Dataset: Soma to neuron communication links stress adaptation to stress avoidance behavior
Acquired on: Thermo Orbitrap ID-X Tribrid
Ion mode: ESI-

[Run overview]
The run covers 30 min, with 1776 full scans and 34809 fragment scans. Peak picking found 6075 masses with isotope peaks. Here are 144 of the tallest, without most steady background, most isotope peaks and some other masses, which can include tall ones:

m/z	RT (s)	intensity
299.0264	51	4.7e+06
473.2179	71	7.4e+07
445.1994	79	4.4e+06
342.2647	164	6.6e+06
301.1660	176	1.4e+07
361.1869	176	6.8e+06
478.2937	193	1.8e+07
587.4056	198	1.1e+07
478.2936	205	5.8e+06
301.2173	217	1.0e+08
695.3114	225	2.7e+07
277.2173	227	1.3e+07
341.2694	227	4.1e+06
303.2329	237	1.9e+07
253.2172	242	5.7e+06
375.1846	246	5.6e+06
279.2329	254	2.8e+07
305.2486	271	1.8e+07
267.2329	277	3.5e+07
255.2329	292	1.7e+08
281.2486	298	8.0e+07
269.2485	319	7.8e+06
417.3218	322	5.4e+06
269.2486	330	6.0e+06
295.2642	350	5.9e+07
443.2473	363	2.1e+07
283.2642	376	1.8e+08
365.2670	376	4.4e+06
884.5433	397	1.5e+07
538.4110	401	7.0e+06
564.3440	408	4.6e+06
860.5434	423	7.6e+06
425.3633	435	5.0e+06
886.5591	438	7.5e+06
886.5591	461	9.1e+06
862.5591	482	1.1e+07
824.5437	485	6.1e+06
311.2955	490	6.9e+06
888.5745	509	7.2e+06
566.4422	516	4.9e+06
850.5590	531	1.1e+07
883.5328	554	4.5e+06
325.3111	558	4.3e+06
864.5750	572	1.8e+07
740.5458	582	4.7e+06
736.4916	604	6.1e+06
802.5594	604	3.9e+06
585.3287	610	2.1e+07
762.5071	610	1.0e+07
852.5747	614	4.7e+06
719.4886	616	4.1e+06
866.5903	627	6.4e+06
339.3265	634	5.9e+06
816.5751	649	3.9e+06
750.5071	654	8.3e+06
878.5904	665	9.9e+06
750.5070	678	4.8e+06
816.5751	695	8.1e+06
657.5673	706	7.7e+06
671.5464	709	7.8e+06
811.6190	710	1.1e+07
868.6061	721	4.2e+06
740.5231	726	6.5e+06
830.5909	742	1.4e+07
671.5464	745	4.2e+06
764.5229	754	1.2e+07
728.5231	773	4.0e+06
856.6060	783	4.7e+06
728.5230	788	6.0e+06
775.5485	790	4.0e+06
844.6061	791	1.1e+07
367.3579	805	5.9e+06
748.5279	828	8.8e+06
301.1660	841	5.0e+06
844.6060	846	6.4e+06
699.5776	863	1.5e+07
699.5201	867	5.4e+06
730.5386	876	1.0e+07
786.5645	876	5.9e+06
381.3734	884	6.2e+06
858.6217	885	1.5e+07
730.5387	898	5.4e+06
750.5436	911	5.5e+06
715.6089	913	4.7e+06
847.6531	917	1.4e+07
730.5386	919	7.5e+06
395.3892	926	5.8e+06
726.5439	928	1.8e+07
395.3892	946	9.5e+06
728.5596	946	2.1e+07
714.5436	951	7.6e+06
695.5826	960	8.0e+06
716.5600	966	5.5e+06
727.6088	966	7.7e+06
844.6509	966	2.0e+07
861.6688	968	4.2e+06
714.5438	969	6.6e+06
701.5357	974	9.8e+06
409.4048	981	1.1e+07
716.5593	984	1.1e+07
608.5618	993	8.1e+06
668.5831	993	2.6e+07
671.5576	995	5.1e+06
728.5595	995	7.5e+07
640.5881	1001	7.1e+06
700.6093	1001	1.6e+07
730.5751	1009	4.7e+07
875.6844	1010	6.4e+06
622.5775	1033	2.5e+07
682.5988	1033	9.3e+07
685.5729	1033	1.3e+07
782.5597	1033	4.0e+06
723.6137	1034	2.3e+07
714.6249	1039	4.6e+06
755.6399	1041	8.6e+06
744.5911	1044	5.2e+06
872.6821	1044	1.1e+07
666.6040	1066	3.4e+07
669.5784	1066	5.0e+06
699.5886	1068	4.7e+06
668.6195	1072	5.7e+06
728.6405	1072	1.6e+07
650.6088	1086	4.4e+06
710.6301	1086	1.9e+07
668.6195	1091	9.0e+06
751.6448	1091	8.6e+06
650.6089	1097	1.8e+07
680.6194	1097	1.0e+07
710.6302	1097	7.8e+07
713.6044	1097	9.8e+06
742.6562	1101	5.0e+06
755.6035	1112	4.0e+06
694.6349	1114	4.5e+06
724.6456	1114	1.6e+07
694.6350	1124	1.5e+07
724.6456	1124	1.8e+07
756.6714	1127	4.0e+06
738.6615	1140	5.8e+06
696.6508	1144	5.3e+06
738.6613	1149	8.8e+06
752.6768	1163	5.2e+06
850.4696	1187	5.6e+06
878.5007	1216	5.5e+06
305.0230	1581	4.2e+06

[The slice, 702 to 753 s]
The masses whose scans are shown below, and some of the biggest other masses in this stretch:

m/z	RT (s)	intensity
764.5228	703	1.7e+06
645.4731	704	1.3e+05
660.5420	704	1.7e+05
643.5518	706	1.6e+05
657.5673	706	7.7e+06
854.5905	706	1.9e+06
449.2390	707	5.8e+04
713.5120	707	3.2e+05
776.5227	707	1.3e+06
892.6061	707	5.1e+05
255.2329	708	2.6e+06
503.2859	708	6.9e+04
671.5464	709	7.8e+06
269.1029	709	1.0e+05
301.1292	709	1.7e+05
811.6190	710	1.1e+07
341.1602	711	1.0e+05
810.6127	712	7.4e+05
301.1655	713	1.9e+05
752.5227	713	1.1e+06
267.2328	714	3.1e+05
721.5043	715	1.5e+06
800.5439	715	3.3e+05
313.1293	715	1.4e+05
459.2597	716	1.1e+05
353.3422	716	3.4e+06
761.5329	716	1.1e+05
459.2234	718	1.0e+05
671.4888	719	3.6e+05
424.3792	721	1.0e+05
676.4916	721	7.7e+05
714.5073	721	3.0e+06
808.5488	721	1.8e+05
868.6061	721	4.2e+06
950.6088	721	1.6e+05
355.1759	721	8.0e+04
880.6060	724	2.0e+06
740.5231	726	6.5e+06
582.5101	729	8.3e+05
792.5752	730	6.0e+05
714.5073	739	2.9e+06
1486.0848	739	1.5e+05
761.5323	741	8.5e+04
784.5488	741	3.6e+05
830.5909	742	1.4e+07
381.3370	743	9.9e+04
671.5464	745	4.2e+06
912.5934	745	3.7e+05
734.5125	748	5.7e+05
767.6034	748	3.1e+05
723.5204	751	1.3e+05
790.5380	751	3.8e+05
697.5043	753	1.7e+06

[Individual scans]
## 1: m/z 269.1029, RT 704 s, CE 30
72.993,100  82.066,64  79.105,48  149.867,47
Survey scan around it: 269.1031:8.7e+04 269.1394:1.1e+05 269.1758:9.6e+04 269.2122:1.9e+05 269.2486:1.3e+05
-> Best ion formula, uncertain: C13H17O6-. The spectrum may be mixed.

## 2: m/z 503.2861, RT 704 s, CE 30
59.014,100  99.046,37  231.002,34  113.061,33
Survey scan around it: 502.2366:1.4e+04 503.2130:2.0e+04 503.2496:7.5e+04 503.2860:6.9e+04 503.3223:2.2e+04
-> Best ion formula, uncertain: C25H43O10-. Another ion of the same compound would help confirm this. The spectrum may be mixed.
Peak assignments: 59.014 C2H3O2-; 99.046 C5H7O2-; 113.061 C6H9O2-

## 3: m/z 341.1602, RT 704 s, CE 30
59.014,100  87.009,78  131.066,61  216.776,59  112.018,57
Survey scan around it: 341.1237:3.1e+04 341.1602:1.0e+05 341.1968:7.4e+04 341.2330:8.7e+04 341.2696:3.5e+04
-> Best ion formula, uncertain: C17H25O7-. The spectrum may be mixed.
Peak assignments: 59.014 C2H3O2-; 87.009 C3H3O3-

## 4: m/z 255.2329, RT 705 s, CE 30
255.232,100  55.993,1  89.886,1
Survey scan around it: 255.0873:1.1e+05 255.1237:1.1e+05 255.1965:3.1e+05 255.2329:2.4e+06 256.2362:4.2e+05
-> Best ion formula, uncertain: C16H31O2-. This scan alone may not settle the call.

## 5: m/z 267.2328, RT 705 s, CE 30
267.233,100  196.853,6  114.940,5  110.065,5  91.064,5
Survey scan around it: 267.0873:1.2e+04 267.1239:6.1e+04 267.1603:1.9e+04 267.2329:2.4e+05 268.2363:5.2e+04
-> Ion formula C17H31O2-; adduct and structure open. May be an in-source fragment.

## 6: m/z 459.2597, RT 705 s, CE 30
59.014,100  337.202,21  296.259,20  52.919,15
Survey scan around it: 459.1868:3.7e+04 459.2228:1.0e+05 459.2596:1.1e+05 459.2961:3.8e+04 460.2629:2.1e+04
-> Ion formula C23H39O9-; adduct and structure open. This scan alone may not settle the call. The spectrum may be mixed.
Peak assignments: 59.014 C2H3O2-; 337.202 C19H29O5- (C4H10O4 lost)

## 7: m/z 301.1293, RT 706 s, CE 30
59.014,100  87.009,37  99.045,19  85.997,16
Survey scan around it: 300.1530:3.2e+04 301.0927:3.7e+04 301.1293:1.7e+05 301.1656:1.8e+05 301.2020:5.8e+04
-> Best ion formula, uncertain: C14H21O7-. The spectrum may be mixed.
Peak assignments: 59.014 C2H3O2-; 87.009 C3H3O3-; 99.045 C5H7O2-

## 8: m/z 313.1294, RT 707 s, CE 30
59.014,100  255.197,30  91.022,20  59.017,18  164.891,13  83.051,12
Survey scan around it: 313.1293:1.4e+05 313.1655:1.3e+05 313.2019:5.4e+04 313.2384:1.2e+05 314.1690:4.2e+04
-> Best ion formula, uncertain: C15H21O7-. This scan alone may not settle the call. The spectrum may be mixed.
Peak assignments: 59.014 C2H3O2-; 83.051 C5H7O-

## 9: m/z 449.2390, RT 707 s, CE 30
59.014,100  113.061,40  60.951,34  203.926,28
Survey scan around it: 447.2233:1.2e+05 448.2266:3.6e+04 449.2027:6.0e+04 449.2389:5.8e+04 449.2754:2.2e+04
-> Ion formula C21H37O10-; adduct and structure open. Another ion of the same compound would help confirm this.
Peak assignments: 59.014 C2H3O2-; 113.061 C6H9O2-

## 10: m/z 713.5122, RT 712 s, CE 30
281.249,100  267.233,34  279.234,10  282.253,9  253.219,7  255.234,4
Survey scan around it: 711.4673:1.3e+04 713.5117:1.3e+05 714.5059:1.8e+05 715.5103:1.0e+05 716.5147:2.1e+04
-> C40H74O8P-; most likely C40H75O8P as [M-H]-. No structure assigned. Class: Glycerophospholipids.
Peak assignments: 267.233 C17H31O2-; 281.249 C18H33O2-
Chance of each structure for C40H75O8P [M-H]-: CCCCCCCCC=CCCCCCCCC(=O)OCC(COP(=O)(O)OC)OC(=O)CCCCCCCC=CCCCCCCCC (0.14); CCCCCCCC=CCCCCCCCC(=O)OC(COC(=O)CCCCCCCC=CCCCCCCCC)COP(=O)(O)OCC (in silico) (0.03); none of these (0.83)

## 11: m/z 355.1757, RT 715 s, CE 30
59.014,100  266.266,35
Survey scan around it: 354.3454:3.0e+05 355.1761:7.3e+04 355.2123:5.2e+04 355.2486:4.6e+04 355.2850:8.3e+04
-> Ion formula C18H27O7-; adduct and structure open. Another ion of the same compound would help confirm this.
Peak assignments: 59.014 C2H3O2-

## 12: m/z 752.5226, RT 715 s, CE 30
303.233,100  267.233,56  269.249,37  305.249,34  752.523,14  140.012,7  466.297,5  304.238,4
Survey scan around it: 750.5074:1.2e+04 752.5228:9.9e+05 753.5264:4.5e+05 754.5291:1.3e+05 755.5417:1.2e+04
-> Level 3: PE 37:4 | C42H76NO8P | [M-H]-.
Peak assignments: 140.012 C2H7NO4P-; 267.233 C17H31O2-; 269.249 C17H33O2-; 303.233 C20H31O2-; 305.249 C20H33O2-; 752.523 C42H75NO8P- (precursor)

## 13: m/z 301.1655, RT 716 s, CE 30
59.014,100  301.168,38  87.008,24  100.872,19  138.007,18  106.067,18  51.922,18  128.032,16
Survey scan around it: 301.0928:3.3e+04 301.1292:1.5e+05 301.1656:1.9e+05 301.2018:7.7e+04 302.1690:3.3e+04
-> Best ion formula, uncertain: C15H25O6-. The spectrum may be mixed.
Peak assignments: 59.014 C2H3O2-; 87.008 C3H3O3-; 301.168 C15H25O6- (precursor)

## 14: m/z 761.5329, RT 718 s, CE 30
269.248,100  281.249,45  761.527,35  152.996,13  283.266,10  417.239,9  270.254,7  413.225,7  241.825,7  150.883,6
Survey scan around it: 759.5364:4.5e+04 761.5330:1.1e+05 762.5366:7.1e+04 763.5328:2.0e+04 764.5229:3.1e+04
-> The fragments point to phosphatidylglycerol (or its isomer BMP): PG 17:0_18:1, C41H79O10P, [M-H]-.
Peak assignments: 152.996 C3H6O5P-; 269.248 C17H33O2-; 281.249 C18H33O2-; 413.225 C25H34O3P-; 761.527 C41H78O10P- (precursor)

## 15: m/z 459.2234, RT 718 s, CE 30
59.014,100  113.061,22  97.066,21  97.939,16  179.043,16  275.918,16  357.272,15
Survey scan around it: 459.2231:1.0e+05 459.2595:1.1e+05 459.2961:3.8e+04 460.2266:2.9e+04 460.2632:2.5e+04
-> Ion formula C22H35O10-; adduct and structure open.
Peak assignments: 59.014 C2H3O2-; 97.066 C6H9O-; 113.061 C6H9O2-

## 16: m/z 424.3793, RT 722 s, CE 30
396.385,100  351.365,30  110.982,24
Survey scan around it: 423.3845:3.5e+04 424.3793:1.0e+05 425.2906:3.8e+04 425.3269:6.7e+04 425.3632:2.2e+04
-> Ion formula C26H50NO3-; adduct and structure open.
Peak assignments: 396.385 C25H50NO2- (CO lost)

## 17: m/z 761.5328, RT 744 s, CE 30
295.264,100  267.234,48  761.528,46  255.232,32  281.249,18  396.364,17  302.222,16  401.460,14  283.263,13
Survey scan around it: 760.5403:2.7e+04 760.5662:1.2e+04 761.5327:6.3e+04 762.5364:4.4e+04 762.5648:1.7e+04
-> C41H78O10P-; most likely C41H79O10P as [M-H]-. No structure assigned. Class: Glycerophospholipids.
Peak assignments: 255.232 C16H31O2-; 281.249 C18H33O2-; 295.264 C19H35O2-; 761.528 C41H78O10P- (precursor)

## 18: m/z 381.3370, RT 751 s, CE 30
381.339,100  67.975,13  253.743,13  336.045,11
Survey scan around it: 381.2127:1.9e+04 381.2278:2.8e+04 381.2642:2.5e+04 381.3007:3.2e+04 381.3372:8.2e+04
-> Best ion formula, uncertain: C24H45O3-. This scan alone may not settle the call. The spectrum may be mixed.

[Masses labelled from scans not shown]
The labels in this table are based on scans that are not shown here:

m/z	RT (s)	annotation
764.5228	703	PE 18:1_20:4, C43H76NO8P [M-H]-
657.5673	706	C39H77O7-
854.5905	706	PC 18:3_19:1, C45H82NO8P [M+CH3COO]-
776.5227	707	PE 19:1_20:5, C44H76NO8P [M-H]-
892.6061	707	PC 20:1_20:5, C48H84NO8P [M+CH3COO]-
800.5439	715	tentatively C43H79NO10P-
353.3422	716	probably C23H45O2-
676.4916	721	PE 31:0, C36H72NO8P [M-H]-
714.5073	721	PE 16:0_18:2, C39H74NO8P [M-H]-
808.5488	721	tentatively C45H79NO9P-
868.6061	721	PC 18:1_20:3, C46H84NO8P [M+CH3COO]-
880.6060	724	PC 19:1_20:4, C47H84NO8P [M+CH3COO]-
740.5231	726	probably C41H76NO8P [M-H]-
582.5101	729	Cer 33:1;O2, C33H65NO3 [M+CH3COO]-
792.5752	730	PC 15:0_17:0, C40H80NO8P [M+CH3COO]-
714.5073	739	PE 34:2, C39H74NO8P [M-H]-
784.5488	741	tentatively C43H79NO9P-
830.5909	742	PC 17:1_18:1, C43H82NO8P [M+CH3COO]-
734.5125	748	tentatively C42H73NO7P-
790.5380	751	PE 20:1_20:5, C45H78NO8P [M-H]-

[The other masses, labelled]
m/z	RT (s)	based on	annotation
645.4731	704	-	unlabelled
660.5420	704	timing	probably [M+NO3]- of the molecule that gives 657.5673 (C37H74O5)
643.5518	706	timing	probably [M+HCOO]- of the molecule that gives 657.5673 (C37H74O5)
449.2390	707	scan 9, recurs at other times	probably C21H37O10- (perhaps background, or a peak's tail)
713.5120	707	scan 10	probably C40H75O8P [M-H]-
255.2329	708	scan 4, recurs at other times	tentatively C16H31O2- (perhaps background, or a peak's tail)
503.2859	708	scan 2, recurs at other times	tentatively C25H43O10- (the spectrum may be mixed) (perhaps background, or a peak's tail)
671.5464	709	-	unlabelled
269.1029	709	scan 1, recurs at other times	tentatively C13H17O6- (the spectrum may be mixed) (perhaps background, or a peak's tail)
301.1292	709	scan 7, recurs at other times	tentatively C14H21O7- (the spectrum may be mixed) (perhaps background, or a peak's tail)
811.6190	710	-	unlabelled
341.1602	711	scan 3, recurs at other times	tentatively C17H25O7- (the spectrum may be mixed) (perhaps background, or a peak's tail)
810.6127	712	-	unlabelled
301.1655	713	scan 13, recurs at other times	tentatively C15H25O6- (the spectrum may be mixed) (perhaps background, or a peak's tail)
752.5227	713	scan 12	PE 37:4, C42H76NO8P [M-H]-
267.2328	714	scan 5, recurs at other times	probably C17H31O2- (perhaps background, or a peak's tail)
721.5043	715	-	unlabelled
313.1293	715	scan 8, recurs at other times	tentatively C15H21O7- (the spectrum may be mixed) (perhaps background, or a peak's tail)
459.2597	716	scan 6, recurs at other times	probably C23H39O9- (the spectrum may be mixed) (perhaps background, or a peak's tail)
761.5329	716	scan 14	PG 17:0_18:1 or its isomer BMP, C41H79O10P [M-H]-
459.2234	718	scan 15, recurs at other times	C22H35O10- (perhaps background, or a peak's tail)
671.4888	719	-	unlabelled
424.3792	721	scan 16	C26H50NO3-
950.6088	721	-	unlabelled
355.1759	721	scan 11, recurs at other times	probably C18H27O7- (perhaps background, or a peak's tail)
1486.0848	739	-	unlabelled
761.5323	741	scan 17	probably C41H79O10P [M-H]-
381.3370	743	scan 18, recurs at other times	tentatively C24H45O3- (the spectrum may be mixed) (perhaps background, or a peak's tail)
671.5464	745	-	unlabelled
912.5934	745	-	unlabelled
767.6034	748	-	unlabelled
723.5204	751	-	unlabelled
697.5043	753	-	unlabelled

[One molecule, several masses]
- At 706 s, 3 masses probably come from one molecule, C37H74O5: 657.5673 [M+CH3COO]-, 643.5518 [M+HCOO]- and 660.5420 [M+NO3]-.